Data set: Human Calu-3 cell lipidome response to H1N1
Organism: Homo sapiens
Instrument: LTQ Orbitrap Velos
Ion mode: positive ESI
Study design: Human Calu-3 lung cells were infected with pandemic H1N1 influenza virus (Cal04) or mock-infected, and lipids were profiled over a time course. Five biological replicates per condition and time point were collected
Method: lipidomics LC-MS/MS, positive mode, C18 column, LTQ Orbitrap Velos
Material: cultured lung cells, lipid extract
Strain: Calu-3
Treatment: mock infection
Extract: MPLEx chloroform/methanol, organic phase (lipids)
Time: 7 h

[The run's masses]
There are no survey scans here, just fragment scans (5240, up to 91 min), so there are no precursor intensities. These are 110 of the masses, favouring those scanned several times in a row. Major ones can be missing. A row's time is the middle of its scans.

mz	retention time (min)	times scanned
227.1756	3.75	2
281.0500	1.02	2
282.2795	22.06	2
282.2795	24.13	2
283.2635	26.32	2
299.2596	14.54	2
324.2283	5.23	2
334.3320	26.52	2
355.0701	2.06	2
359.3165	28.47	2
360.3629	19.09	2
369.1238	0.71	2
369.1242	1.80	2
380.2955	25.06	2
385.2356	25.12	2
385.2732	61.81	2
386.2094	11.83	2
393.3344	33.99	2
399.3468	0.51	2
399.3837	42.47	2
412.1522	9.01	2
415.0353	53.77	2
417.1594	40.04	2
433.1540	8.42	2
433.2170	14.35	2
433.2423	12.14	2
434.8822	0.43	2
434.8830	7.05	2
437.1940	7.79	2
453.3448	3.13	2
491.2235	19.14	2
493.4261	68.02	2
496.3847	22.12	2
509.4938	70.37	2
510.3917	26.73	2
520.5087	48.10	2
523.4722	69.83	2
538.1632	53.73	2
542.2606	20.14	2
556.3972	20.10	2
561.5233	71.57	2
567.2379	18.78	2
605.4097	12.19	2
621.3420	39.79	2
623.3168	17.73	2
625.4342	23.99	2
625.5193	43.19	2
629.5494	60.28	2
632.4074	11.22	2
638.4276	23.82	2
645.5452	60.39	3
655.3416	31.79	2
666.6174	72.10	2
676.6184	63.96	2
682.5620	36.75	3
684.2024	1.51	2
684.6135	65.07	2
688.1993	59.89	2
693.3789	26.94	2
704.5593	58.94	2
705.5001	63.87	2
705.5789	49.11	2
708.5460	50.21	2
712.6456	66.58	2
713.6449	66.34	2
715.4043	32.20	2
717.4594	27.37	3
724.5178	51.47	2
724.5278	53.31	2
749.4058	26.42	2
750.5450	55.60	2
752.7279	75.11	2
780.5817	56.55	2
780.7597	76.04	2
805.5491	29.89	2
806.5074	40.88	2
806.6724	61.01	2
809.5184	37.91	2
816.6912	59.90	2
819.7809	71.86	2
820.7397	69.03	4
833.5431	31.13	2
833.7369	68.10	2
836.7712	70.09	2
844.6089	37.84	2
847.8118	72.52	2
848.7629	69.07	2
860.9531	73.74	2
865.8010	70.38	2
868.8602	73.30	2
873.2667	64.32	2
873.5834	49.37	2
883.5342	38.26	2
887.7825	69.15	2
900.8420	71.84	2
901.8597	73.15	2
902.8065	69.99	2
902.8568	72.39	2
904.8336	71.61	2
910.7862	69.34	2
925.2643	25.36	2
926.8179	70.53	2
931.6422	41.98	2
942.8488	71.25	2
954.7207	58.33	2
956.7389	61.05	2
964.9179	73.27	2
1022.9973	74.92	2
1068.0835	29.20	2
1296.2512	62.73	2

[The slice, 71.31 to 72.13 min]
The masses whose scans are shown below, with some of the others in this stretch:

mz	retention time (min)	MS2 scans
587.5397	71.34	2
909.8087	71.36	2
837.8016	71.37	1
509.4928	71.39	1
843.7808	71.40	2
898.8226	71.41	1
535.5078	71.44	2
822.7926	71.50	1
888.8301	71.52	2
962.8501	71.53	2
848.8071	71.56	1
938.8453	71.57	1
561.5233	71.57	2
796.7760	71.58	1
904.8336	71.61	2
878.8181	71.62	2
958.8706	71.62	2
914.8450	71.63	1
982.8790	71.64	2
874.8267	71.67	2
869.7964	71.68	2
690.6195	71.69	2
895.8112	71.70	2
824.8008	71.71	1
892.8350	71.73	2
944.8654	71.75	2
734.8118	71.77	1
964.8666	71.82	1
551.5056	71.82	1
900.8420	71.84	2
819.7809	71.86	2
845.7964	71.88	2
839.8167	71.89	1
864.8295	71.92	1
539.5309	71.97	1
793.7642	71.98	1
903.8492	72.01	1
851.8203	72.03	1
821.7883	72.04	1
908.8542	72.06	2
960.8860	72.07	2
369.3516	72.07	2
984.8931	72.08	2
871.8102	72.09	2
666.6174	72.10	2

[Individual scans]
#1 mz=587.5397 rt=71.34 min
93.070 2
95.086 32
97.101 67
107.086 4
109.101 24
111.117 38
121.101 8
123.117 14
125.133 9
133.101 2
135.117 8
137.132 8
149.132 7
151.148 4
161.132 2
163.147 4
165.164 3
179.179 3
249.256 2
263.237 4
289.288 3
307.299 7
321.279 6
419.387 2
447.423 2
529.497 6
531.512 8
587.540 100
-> Tentative composition C39H71O3+.
Peak formulas, by exact mass:
m/z 587.540 C39H71O3+ precursor
m/z 531.512 C36H67O2+ (C3H4O lost)
m/z 529.497 C36H65O2+ (C3H6O lost)
m/z 321.279 C21H37O2+
m/z 307.299 C21H39O+
m/z 289.288 C21H37+
m/z 263.237 C18H31O+
m/z 179.179 C13H23+
m/z 165.164 C12H21+
m/z 163.147 C12H19+
m/z 151.148 C11H19+
m/z 149.132 C11H17+
m/z 137.132 C10H17+
m/z 135.117 C10H15+
m/z 125.133 C9H17+
m/z 123.117 C9H15+
m/z 121.101 C9H13+
m/z 111.117 C8H15+
m/z 109.101 C8H13+
m/z 107.086 C8H11+
m/z 97.101 C7H13+
m/z 95.086 C7H11+

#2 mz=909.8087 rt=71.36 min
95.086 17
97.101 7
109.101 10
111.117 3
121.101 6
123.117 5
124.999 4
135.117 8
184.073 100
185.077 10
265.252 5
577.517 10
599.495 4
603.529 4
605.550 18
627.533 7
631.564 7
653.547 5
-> Low-mass fragments fit 135.117 C10H15+, 123.117 C9H15+, 121.101 C9H13+, 109.101 C8H13+, 97.101 C7H13+, 95.086 C7H11+. Formula: undetermined. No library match.

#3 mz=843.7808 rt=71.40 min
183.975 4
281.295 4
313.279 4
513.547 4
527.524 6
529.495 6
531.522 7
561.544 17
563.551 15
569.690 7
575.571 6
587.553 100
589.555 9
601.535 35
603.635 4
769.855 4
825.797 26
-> Tentative composition C55H103O5+. A better scan would help confirm this. Much of the strong signal is not assigned to this ion.

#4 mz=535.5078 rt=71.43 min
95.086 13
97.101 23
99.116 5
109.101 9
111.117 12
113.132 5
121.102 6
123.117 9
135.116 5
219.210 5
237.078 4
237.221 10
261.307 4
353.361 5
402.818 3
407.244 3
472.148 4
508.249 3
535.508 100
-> Tentative composition C35H67O3+.
Peak formulas, by exact mass:
m/z 535.508 C35H67O3+ precursor
m/z 237.221 C16H29O+
m/z 219.210 C16H27+
m/z 135.116 C10H15+
m/z 123.117 C9H15+
m/z 121.102 C9H13+
m/z 113.132 C8H17+
m/z 111.117 C8H15+
m/z 109.101 C8H13+
m/z 99.116 C7H15+
m/z 97.101 C7H13+
m/z 95.086 C7H11+

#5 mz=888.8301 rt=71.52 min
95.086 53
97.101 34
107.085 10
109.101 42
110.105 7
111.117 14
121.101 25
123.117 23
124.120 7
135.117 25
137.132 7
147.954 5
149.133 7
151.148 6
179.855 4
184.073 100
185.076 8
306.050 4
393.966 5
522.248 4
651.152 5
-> Low-mass fragments fit 151.148 C11H19+, 149.133 C11H17+, 137.132 C10H17+, 135.117 C10H15+, 123.117 C9H15+, 121.101 C9H13+, 111.117 C8H15+, 109.101 C8H13+, 107.085 C8H11+, 97.101 C7H13+, 95.086 C7H11+. Formula: undetermined. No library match.

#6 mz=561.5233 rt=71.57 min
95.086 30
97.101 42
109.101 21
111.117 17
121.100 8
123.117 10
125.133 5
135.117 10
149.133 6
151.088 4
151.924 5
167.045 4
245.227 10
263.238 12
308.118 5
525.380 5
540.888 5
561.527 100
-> Tentative formulas, best first: C37H69O3+ 0.61. If right, neutral C37H68O3, [M+H]+. If C37H69O3+: assigned ions: 263.238 C18H31O+, 245.227 C18H29+, 149.133 C11H17+, 135.117 C10H15+, 125.133 C9H17+, 123.117 C9H15+, 121.100 C9H13+, 111.117 C8H15+, 109.101 C8H13+, 97.101 C7H13+, 95.086 C7H11+. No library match.

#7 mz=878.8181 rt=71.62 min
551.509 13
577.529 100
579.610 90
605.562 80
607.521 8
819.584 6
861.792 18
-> Ion formula C55H108NO6+; adduct and structure open.

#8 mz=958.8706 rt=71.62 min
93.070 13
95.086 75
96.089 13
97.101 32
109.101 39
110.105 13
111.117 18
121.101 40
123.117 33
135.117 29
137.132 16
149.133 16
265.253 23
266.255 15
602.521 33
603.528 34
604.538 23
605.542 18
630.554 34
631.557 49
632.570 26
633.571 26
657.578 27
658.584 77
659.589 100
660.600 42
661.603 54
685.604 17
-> Ion formula C61H114NO6+; adduct and structure open. What was isolated is the M+2 isotope of that ion.

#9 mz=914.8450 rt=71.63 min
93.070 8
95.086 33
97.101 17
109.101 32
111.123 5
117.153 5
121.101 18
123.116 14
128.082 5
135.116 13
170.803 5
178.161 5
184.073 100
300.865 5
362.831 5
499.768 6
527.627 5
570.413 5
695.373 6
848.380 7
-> Low-mass fragments fit 135.116 C10H15+, 123.116 C9H15+, 121.101 C9H13+, 109.101 C8H13+, 97.101 C7H13+, 95.086 C7H11+, 93.070 C7H9+. Formula: undetermined. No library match.

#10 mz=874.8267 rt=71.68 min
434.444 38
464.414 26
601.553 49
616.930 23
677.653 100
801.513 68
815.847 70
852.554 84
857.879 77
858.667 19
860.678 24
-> Tentative composition C56H108NO5+. A better scan would help confirm this.

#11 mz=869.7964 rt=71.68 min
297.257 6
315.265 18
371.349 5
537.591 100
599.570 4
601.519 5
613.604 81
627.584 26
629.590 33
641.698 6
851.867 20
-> Ion formula C57H105O5+; adduct and structure open. A better scan would help confirm this. Much of the strong signal is not assigned to this ion.

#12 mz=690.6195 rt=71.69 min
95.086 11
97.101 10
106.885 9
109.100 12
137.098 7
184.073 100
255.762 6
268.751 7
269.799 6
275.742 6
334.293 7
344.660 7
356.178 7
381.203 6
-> Low-mass fragments fit 109.100 C8H13+, 97.101 C7H13+, 95.086 C7H11+. Formula: undetermined. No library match.

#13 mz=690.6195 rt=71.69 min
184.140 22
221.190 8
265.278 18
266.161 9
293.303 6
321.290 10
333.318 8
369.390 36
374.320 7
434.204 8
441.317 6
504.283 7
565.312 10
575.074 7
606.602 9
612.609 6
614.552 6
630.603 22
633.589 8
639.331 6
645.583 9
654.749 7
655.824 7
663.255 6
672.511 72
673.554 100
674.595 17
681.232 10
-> Tentative composition C47H80NO2+. A better scan would help confirm this.

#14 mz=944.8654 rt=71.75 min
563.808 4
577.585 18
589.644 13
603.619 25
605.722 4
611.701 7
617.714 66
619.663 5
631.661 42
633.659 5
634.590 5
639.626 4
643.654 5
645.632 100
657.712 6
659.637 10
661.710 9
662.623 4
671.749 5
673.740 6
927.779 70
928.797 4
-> Tentative composition C60H114NO6+.

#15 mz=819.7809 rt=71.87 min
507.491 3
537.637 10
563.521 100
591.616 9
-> Ion formula C53H103O5+; adduct and structure open. A better scan would help confirm this. Much of the strong signal is not assigned to this ion.

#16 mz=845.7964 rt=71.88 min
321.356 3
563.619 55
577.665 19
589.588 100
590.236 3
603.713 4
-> Tentative composition C55H105O5+. A better scan would help confirm this.

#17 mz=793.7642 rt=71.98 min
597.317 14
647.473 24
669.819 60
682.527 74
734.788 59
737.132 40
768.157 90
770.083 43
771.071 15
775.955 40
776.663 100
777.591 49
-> Tentative composition C51H101O5+. This ion alone may not settle the call.

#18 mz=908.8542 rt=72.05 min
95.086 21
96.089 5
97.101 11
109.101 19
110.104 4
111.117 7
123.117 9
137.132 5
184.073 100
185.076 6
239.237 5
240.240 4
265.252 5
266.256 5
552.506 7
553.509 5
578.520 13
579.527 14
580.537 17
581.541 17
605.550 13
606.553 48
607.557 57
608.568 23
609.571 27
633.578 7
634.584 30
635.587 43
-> Low-mass fragments fit 123.117 C9H15+, 111.117 C8H15+, 109.101 C8H13+, 97.101 C7H13+, 95.086 C7H11+. Formula: undetermined. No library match.

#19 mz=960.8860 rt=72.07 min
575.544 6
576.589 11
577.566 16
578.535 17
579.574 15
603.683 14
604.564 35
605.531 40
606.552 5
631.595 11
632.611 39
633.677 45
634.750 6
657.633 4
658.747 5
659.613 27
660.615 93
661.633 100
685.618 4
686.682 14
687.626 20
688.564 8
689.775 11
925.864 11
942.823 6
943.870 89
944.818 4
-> Tentative composition C61H116NO6+. What was isolated is the M+2 isotope of that ion.

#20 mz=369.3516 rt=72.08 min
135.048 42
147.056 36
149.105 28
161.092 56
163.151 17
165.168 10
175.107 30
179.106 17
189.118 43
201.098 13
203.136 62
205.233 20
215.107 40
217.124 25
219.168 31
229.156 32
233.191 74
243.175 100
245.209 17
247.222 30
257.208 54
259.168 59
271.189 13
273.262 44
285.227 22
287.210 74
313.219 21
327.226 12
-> Ion formula C27H45+; adduct and structure open. A better scan would help confirm this. Much of the strong signal is not assigned to this ion.

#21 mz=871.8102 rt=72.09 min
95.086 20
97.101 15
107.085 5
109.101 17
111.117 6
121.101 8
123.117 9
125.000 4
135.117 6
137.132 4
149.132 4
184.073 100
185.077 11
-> Low-mass fragments fit 135.117 C10H15+, 123.117 C9H15+, 121.101 C9H13+, 111.117 C8H15+, 109.101 C8H13+, 97.101 C7H13+, 95.086 C7H11+. Formula: undetermined. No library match.

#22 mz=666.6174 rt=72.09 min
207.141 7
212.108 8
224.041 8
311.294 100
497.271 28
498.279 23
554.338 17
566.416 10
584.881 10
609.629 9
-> Tentative formulas, best first: C45H80NO2+ 0.08. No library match.

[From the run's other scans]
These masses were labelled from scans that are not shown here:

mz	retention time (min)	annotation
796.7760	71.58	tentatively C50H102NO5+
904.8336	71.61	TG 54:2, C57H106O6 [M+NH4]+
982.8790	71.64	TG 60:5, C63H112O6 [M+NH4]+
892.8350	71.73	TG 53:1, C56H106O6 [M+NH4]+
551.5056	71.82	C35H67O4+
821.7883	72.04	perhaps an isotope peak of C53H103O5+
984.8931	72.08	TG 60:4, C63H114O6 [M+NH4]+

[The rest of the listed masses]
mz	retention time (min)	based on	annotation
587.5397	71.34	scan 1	tentatively C39H71O3+
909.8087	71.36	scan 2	no label
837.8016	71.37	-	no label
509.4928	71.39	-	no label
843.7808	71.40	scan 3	tentatively C55H103O5+ (the spectrum may be mixed)
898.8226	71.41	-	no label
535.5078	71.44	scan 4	tentatively C35H67O3+
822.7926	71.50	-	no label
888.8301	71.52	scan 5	no label
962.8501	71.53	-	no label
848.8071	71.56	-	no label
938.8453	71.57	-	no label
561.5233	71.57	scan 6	no label
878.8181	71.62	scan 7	probably C55H108NO6+
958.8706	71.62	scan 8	perhaps an isotope peak of C61H114NO6+
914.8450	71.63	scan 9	no label
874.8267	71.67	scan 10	tentatively C56H108NO5+
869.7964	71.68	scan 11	probably C57H105O5+ (the spectrum may be mixed)
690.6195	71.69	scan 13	tentatively C47H80NO2+
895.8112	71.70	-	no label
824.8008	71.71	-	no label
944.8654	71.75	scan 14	tentatively C60H114NO6+
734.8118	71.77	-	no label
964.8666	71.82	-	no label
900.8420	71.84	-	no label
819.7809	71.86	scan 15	probably C53H103O5+ (the spectrum may be mixed)
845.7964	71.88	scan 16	tentatively C55H105O5+
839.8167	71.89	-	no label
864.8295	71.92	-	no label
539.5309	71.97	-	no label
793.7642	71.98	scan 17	tentatively C51H101O5+
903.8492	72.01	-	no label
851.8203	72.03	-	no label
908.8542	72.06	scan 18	no label
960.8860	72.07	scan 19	perhaps an isotope peak of C61H116NO6+
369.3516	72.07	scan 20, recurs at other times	probably C27H45+ (the spectrum may be mixed) (perhaps background, or a peak's tail)
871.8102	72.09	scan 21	no label
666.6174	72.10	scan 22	no label